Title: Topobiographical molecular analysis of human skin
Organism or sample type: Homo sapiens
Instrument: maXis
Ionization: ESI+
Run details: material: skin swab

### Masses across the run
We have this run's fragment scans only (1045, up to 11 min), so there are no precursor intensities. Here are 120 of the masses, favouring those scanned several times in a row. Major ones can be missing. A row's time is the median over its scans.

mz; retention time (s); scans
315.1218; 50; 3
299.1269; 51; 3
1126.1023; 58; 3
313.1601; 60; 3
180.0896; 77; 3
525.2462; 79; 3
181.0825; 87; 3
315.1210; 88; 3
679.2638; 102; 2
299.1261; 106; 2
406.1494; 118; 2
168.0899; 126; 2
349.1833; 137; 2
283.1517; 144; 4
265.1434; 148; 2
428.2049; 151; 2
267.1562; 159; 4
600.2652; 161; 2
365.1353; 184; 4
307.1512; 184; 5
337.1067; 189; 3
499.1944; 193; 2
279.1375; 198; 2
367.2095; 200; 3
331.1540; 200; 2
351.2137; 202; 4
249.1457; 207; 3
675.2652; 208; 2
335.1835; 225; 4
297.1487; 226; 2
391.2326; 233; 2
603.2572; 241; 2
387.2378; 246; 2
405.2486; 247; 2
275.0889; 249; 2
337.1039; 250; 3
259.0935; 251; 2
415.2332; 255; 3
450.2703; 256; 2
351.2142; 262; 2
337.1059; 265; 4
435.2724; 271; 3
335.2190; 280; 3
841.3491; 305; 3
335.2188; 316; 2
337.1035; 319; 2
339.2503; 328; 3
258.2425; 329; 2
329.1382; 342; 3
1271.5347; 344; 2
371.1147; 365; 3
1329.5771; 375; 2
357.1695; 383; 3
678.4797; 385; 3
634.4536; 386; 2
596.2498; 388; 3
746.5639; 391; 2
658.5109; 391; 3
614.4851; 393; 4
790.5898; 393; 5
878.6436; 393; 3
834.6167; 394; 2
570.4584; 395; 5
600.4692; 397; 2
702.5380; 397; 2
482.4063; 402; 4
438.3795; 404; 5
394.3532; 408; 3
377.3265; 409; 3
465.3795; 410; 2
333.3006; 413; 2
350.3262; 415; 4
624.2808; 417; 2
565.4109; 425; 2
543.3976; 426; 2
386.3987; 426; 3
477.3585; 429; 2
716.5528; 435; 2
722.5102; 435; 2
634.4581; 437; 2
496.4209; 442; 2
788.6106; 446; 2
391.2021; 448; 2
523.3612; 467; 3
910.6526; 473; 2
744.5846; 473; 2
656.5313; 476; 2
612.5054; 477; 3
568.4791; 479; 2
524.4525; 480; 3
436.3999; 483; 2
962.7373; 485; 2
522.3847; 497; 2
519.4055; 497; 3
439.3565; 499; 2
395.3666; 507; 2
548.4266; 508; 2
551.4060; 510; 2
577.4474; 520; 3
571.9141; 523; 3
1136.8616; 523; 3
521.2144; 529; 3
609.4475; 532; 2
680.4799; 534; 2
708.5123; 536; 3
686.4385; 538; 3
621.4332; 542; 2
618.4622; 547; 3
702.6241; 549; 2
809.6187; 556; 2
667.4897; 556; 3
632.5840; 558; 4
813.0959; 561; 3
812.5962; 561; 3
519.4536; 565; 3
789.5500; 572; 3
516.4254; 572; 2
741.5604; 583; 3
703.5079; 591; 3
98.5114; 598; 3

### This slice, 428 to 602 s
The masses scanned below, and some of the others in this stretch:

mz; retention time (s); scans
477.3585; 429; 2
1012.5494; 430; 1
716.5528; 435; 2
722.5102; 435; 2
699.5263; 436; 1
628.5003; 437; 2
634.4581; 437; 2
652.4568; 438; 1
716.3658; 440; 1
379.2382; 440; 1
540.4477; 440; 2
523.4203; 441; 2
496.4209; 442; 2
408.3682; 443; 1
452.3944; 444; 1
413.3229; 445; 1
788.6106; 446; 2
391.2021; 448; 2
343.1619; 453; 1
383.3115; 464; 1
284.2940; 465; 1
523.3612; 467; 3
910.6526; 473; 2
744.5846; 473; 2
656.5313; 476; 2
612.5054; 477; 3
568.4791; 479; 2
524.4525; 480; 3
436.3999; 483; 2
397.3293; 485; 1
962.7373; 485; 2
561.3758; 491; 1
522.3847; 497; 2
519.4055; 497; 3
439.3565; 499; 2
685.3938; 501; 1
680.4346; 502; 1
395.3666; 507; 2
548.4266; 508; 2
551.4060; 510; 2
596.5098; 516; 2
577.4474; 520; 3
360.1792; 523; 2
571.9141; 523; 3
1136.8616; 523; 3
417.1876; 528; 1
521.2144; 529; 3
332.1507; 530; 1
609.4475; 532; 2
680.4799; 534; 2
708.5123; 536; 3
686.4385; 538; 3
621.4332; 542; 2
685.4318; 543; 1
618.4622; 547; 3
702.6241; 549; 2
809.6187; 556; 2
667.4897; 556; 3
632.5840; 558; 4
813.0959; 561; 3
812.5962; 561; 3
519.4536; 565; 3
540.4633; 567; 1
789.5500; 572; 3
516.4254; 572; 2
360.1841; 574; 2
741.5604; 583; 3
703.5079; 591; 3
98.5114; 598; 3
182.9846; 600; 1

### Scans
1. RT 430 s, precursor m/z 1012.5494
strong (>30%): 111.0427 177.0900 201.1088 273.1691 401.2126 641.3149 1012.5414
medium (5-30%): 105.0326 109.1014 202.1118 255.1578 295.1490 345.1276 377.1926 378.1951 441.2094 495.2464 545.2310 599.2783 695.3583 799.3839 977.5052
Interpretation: Tentative composition C51H82NO19+. Confidence 0.61.
Peak formulas, by exact mass: 1012.5414 = C51H82NO19+ precursor; 977.5052 = C51H77O18+; 799.3839 = C36H63O19+; 441.2094 = C22H33O9+; 377.1926 = C21H29O6+; 273.1691 = C14H25O5+; 255.1578 = C14H23O4+; 201.1088 = C10H17O4+; 177.0900 = C11H13O2+; 111.0427 = C6H7O2+; 109.1014 = C8H13+; 105.0326 = C7H5O+

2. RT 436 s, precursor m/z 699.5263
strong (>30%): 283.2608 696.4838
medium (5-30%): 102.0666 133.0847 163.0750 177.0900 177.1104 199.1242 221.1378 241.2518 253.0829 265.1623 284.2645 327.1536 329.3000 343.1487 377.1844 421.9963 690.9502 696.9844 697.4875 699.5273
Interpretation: Composition C36H75O12+; not identified further. Another ion of the same compound would help confirm this. Confidence 0.96.
Peak formulas, by exact mass: 699.5273 = C36H75O12+ precursor; 329.3000 = C20H41O3+; 283.2608 = C18H35O2+; 265.1623 = C12H25O6+; 241.2518 = C16H33O+; 221.1378 = C10H21O5+; 177.1104 = C8H17O4+; 177.0900 = C11H13O2+; 163.0750 = C10H11O2+; 133.0847 = C6H13O3+

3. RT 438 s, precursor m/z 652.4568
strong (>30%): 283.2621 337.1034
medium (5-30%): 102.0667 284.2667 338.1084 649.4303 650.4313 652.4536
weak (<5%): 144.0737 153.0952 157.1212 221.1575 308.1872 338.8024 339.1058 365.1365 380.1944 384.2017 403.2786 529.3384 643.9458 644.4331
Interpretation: Tentative composition C31H67NNaO11+. Another ion of the same compound would help confirm this.

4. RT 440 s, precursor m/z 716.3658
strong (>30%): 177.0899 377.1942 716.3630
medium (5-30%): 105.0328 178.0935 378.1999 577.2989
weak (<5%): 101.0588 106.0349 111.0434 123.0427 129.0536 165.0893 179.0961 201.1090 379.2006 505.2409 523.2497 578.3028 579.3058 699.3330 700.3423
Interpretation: Tentative composition C38H54NO12+. Another ion of the same compound would help confirm this. Confidence 0.69.
Peak formulas, by exact mass: 716.3630 = C38H54NO12+ precursor; 577.2989 = C31H45O10+; 377.1942 = C21H29O6+; 177.0899 = C11H13O2+; 111.0434 = C6H7O2+; 105.0328 = C7H5O+

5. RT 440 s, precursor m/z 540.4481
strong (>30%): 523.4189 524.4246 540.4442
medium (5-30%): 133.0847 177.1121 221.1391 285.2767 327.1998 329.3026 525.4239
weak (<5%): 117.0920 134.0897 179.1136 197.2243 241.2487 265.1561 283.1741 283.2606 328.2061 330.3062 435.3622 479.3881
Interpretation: Tentatively CCCCCCCCCCCCCCOCCOCCOCCOCCOCCOCCOCCO or a related isomer (C28H58O8, [M+NH4]+). Confidence 0.64.
Peak formulas, by exact mass: 540.4442 = C28H62NO8+ precursor; 523.4189 = C28H59O8+; 327.1998 = C14H31O8+; 285.2767 = C18H37O2+

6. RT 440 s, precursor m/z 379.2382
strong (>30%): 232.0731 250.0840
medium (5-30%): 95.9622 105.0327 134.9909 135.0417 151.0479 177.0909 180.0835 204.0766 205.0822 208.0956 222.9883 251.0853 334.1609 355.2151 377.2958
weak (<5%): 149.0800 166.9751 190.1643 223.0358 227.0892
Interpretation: [M+NH4]+ of C24H27NO2: Octocrylene, CCCCC(CC)COC(=O)C(C#N)=C(c1ccccc1)c1ccccc1, or an isomer much like it. Confidence 0.94. Class: Benzene and substituted derivatives.
Peak formulas, by exact mass: 250.0840 = C16H12NO2+; 177.0909 = C11H13O2+; 151.0479 = C7H7N2O2+; 135.0417 = C8H7O2+; 105.0327 = C7H5O+
Structure candidates for C24H27NO2 [M+NH4]+, most likely first: 37% Octocrylene, CCCCC(CC)COC(=O)C(C#N)=C(c1ccccc1)c1ccccc1; 15% octan-2-yl 2-cyano-3,3-diphenylprop-2-enoate, CCCCCCC(C)OC(=O)C(C#N)=C(c1ccccc1)c1ccccc1; 3% octyl 2-cyano-3,3-diphenylprop-2-enoate, CCCCCCCCOC(=O)C(C#N)=C(c1ccccc1)c1ccccc1; 45% none of these

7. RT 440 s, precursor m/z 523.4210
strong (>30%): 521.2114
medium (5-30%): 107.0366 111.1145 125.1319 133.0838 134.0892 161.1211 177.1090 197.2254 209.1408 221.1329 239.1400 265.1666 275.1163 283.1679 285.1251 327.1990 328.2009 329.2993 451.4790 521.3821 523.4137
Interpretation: Appears at about the same time as scan 5, and the two masses fit one molecule, C28H58O8, as [M+NH4]+ there and [M+H]+ here. That would make the ion C28H59O8+.

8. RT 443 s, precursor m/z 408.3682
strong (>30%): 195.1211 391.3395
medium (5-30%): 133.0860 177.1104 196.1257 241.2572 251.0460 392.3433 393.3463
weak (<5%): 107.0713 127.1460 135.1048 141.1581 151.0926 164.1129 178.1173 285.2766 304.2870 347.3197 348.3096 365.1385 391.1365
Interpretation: Tentatively 2-[2-[2-(2-tetradecoxyethoxy)ethoxy]ethoxy]ethanol, CCCCCCCCCCCCCCOCCOCCOCCOCCO or a related isomer (C22H46O5, [M+NH4]+). Confidence 0.59. Class: Organooxygen compounds.
Peak formulas, by exact mass: 391.3395 = C22H47O5+; 195.1211 = C8H19O5+

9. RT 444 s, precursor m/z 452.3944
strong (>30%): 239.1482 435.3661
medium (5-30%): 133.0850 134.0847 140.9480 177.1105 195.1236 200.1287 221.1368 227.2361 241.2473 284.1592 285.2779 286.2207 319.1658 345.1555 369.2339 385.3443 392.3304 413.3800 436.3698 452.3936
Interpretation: Ion C24H54NO6+, likely [M+NH4]+ of C24H50O6; structure open. Confidence 0.90.
Peak formulas, by exact mass: 452.3936 = C24H54NO6+ precursor; 435.3661 = C24H51O6+; 392.3304 = C21H46NO5+; 239.1482 = C10H23O6+; 227.2361 = C15H31O+; 200.1287 = C10H18NO3+
Structure candidates for C24H50O6 [M+NH4]+, most likely first: 52% CCCCCCCCCCCCCCOCCOCCOCCOCCOCCO; 48% none of these

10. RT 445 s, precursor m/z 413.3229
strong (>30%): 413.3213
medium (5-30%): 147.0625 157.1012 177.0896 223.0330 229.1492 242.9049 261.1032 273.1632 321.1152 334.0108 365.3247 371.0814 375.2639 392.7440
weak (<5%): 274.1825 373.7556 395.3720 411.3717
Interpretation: Appears at about the same time as scan 8, and the two masses fit one molecule, C22H46O5, as [M+NH4]+ there and [M+Na]+ here. So this ion is probably C22H46NaO5+.

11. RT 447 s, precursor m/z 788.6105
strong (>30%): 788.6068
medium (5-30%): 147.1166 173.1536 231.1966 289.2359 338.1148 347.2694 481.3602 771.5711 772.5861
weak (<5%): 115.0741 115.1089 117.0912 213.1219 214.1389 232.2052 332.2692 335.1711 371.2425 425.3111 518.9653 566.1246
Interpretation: Tentative composition C40H86NO13+. Another ion of the same compound would help confirm this. Confidence 0.70.
Peak formulas, by exact mass: 788.6068 = C40H86NO13+ precursor; 771.5711 = C40H83O13+; 371.2425 = C20H35O6+; 347.2694 = C26H35+; 289.2359 = C16H33O4+; 232.2052 = C16H26N+; 173.1536 = C10H21O2+; 147.1166 = C11H15+; 117.0912 = C6H13O2+; 115.0741 = C6H11O2+

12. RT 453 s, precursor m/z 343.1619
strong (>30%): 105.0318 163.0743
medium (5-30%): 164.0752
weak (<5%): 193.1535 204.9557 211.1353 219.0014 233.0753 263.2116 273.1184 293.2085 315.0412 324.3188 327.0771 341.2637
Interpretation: Tentative composition C19H23N2O4+. A better scan would help confirm this. Confidence 0.72.
Peak formulas, by exact mass: 163.0743 = C10H11O2+; 105.0318 = C7H5O+

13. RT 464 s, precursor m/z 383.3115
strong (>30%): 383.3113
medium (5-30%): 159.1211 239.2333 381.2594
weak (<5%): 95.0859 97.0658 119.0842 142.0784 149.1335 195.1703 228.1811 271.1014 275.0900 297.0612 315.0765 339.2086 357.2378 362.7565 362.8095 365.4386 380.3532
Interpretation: Composition C21H44NaO4+; not identified further. Another ion of the same compound would help confirm this.

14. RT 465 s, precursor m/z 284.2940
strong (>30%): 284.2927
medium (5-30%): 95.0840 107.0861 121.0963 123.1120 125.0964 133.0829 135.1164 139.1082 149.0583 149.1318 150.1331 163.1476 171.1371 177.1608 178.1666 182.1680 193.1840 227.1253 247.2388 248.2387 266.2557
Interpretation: Tentative composition C18H38NO+. A better scan would help confirm this.

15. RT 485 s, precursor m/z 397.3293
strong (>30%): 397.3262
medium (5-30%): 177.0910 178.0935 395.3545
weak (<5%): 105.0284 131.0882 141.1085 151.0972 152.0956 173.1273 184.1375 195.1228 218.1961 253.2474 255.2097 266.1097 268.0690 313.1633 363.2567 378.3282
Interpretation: Tentative composition C24H45O4+. A better scan would help confirm this.

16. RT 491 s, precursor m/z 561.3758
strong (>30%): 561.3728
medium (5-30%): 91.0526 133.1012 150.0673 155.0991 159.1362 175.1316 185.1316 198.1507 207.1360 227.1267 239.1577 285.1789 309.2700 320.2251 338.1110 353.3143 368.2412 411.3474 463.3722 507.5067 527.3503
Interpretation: Tentative composition C31H54NaO7+. Another ion of the same compound would help confirm this.

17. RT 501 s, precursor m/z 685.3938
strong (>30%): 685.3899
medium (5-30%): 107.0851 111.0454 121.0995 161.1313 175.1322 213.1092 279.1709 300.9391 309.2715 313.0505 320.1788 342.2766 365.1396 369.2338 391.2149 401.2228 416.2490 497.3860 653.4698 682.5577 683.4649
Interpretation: Ion C37H58NaO10+, likely [M+Na]+ of C37H58O10; structure open. Another ion of the same compound would help confirm this. Confidence 0.75.
Peak formulas, by exact mass: 685.3899 = C37H58NaO10+ precursor; 497.3860 = C29H53O6+; 401.2228 = C22H34NaO5+; 369.2338 = C22H34NaO3+; 309.2715 = C18H38NaO2+; 175.1322 = C9H19O3+; 161.1313 = C12H17+; 107.0851 = C8H11+

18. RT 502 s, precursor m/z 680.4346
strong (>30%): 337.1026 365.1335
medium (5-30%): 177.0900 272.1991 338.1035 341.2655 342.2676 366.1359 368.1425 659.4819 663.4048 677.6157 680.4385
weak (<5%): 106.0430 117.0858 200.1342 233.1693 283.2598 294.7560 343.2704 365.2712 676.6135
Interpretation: Appears at about the same time as scan 17, and the two masses fit one molecule, C37H58O10, as [M+Na]+ there and [M+NH4]+ here. So this ion is probably C37H62NO10+.
Peak formulas, by exact mass: 680.4385 = C37H62NO10+ precursor; 663.4048 = C37H59O10+; 341.2655 = C20H37O4+; 283.2598 = C18H35O2+; 272.1991 = C18H26NO+; 177.0900 = C11H13O2+

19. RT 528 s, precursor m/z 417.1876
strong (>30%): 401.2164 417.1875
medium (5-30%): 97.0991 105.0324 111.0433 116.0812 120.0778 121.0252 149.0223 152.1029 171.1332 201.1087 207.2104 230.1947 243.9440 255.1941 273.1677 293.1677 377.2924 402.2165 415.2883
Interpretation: Tentative composition C21H30NaO7+. Another ion of the same compound would help confirm this.

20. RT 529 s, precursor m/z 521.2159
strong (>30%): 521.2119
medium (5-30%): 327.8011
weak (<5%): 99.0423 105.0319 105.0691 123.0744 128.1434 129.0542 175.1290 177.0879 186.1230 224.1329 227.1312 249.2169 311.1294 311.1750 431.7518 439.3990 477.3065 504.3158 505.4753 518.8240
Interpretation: Tentative composition C28H34NaO8+. Another ion of the same compound would help confirm this.

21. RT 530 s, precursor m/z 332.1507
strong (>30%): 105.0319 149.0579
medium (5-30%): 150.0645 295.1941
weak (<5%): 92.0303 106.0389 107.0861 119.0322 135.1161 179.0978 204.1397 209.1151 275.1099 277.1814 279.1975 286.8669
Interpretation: Likely Diethylene glycol dibenzoate, O=C(OCCOCCOC(=O)c1ccccc1)c1ccccc1 or a close isomer (C18H18O5, [M+NH4]+). Confidence 0.86.
Peak formulas, by exact mass: 149.0579 = C9H9O2+; 105.0319 = C7H5O+
Structure candidates for C18H18O5 [M+NH4]+, most likely first: 47% Diethylene glycol dibenzoate, O=C(OCCOCCOC(=O)c1ccccc1)c1ccccc1; 53% none of these

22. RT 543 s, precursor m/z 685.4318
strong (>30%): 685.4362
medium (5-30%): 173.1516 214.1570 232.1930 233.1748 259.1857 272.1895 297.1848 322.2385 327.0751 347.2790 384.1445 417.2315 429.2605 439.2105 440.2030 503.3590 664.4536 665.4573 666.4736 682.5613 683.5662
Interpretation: Tentative composition C42H63NaO4P+. Another ion of the same compound would help confirm this.

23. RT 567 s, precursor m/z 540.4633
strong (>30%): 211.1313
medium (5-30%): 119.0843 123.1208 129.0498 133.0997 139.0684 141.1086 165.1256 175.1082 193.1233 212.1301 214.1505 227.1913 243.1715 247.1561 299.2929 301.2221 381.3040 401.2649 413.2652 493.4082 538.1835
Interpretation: Tentative composition C32H62NO5+. Confidence 0.56.
Peak formulas, by exact mass: 299.2929 = C19H39O2+; 243.1715 = C17H23O+; 211.1313 = C12H19O3+; 193.1233 = C12H17O2+; 165.1256 = C11H17O+; 133.0997 = C10H13+; 119.0843 = C9H11+

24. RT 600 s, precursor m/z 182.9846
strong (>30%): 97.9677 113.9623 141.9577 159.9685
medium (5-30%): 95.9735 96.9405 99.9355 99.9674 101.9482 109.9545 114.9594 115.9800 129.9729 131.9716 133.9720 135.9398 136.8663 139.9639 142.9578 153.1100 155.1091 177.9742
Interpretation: Reads as inorganic or metal-containing ion. A better scan would help confirm this. Confidence 0.73.

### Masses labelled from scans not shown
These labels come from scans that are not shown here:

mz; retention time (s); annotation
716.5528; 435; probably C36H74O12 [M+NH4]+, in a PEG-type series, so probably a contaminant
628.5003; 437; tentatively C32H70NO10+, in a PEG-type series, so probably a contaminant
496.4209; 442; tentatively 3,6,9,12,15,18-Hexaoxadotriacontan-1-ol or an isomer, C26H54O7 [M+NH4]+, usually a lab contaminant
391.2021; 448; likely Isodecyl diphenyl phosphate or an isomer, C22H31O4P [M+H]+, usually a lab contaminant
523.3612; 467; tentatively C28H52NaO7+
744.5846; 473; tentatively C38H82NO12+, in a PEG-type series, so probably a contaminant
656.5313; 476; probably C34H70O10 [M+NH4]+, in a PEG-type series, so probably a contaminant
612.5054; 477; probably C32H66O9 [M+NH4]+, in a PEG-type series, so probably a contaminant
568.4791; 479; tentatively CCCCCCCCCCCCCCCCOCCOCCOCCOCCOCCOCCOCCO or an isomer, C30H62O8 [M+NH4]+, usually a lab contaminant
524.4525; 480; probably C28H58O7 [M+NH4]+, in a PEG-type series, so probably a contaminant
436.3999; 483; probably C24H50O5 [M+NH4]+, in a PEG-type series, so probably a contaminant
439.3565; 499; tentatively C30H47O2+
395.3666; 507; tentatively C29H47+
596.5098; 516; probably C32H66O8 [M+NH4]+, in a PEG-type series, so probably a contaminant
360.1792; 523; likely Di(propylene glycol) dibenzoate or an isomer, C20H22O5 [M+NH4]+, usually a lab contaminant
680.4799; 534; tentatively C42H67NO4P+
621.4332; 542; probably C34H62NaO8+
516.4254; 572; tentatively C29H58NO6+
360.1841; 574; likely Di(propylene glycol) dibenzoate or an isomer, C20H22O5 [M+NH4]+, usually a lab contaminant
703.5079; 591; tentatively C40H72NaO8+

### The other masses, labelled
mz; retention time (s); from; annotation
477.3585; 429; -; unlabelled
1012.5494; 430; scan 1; tentatively C51H82NO19+
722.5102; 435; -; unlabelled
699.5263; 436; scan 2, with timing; probably [M+H]+ of the molecule that gives 716.5528 (C36H74O12), in a PEG-type series, so probably a contaminant
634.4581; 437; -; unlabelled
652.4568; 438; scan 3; tentatively C31H67NNaO11+
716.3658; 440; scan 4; tentatively C38H54NO12+
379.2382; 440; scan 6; Octocrylene or an isomer, C24H27NO2 [M+NH4]+, usually a lab contaminant
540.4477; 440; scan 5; tentatively CCCCCCCCCCCCCCOCCOCCOCCOCCOCCOCCOCCO or an isomer, C28H58O8 [M+NH4]+, usually a lab contaminant
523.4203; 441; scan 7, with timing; probably [M+H]+ of the molecule that gives 540.4477 (tentatively CCCCCCCCCCCCCCOCCOCCOCCOCCOCCOCCOCCO or an isomer), usually a lab contaminant
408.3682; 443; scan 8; tentatively 2-[2-[2-(2-tetradecoxyethoxy)ethoxy]ethoxy]ethanol or an isomer, C22H46O5 [M+NH4]+, usually a lab contaminant
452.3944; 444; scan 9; probably C24H50O6 [M+NH4]+, in a PEG-type series, so probably a contaminant
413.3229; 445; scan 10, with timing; probably [M+Na]+ of the molecule that gives 408.3682 (C22H46O5), usually a lab contaminant
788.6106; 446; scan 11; tentatively C40H86NO13+
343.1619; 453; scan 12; tentatively C19H23N2O4+
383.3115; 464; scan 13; probably C21H44NaO4+
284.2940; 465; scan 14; tentatively C18H38NO+
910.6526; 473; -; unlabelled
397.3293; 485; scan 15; tentatively C24H45O4+
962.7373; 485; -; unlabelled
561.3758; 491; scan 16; tentatively C31H54NaO7+
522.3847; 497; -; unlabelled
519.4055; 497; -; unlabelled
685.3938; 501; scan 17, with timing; probably [M+Na]+ of the molecule that gives 680.4346 (C37H58O10)
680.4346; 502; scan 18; probably C37H58O10 [M+NH4]+
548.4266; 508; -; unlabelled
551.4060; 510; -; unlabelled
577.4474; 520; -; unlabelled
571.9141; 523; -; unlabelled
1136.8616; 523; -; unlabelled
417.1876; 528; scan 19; tentatively C21H30NaO7+
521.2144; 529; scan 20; tentatively C28H34NaO8+
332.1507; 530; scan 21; likely Diethylene glycol dibenzoate or an isomer, C18H18O5 [M+NH4]+, usually a lab contaminant
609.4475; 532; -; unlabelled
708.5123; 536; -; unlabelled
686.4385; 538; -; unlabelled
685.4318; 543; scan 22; tentatively C42H63NaO4P+
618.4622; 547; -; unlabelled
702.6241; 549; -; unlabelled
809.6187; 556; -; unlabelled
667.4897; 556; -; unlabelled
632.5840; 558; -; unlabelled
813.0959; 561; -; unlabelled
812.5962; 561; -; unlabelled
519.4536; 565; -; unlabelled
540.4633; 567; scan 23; tentatively C32H62NO5+
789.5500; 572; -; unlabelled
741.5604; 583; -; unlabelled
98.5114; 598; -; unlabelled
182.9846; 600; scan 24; probably an inorganic or metal-containing ion

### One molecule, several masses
- At 435 s, 2 masses probably come from one molecule, C36H74O12, in a PEG-type series, so probably a contaminant: 716.5528 [M+NH4]+ and 699.5263 [M+H]+.
- At 440 s, 2 masses probably come from one molecule, tentatively CCCCCCCCCCCCCCOCCOCCOCCOCCOCCOCCOCCO or an isomer (C28H58O8), usually a lab contaminant: 540.4477 [M+NH4]+ and 523.4203 [M+H]+.
- At 443 s, 2 masses probably come from one molecule, tentatively 2-[2-[2-(2-tetradecoxyethoxy)ethoxy]ethoxy]ethanol or an isomer (C22H46O5), usually a lab contaminant: 408.3682 [M+NH4]+ and 413.3229 [M+Na]+.
- At 502 s, 2 masses probably come from one molecule, C37H58O10: 680.4346 [M+NH4]+ and 685.3938 [M+Na]+.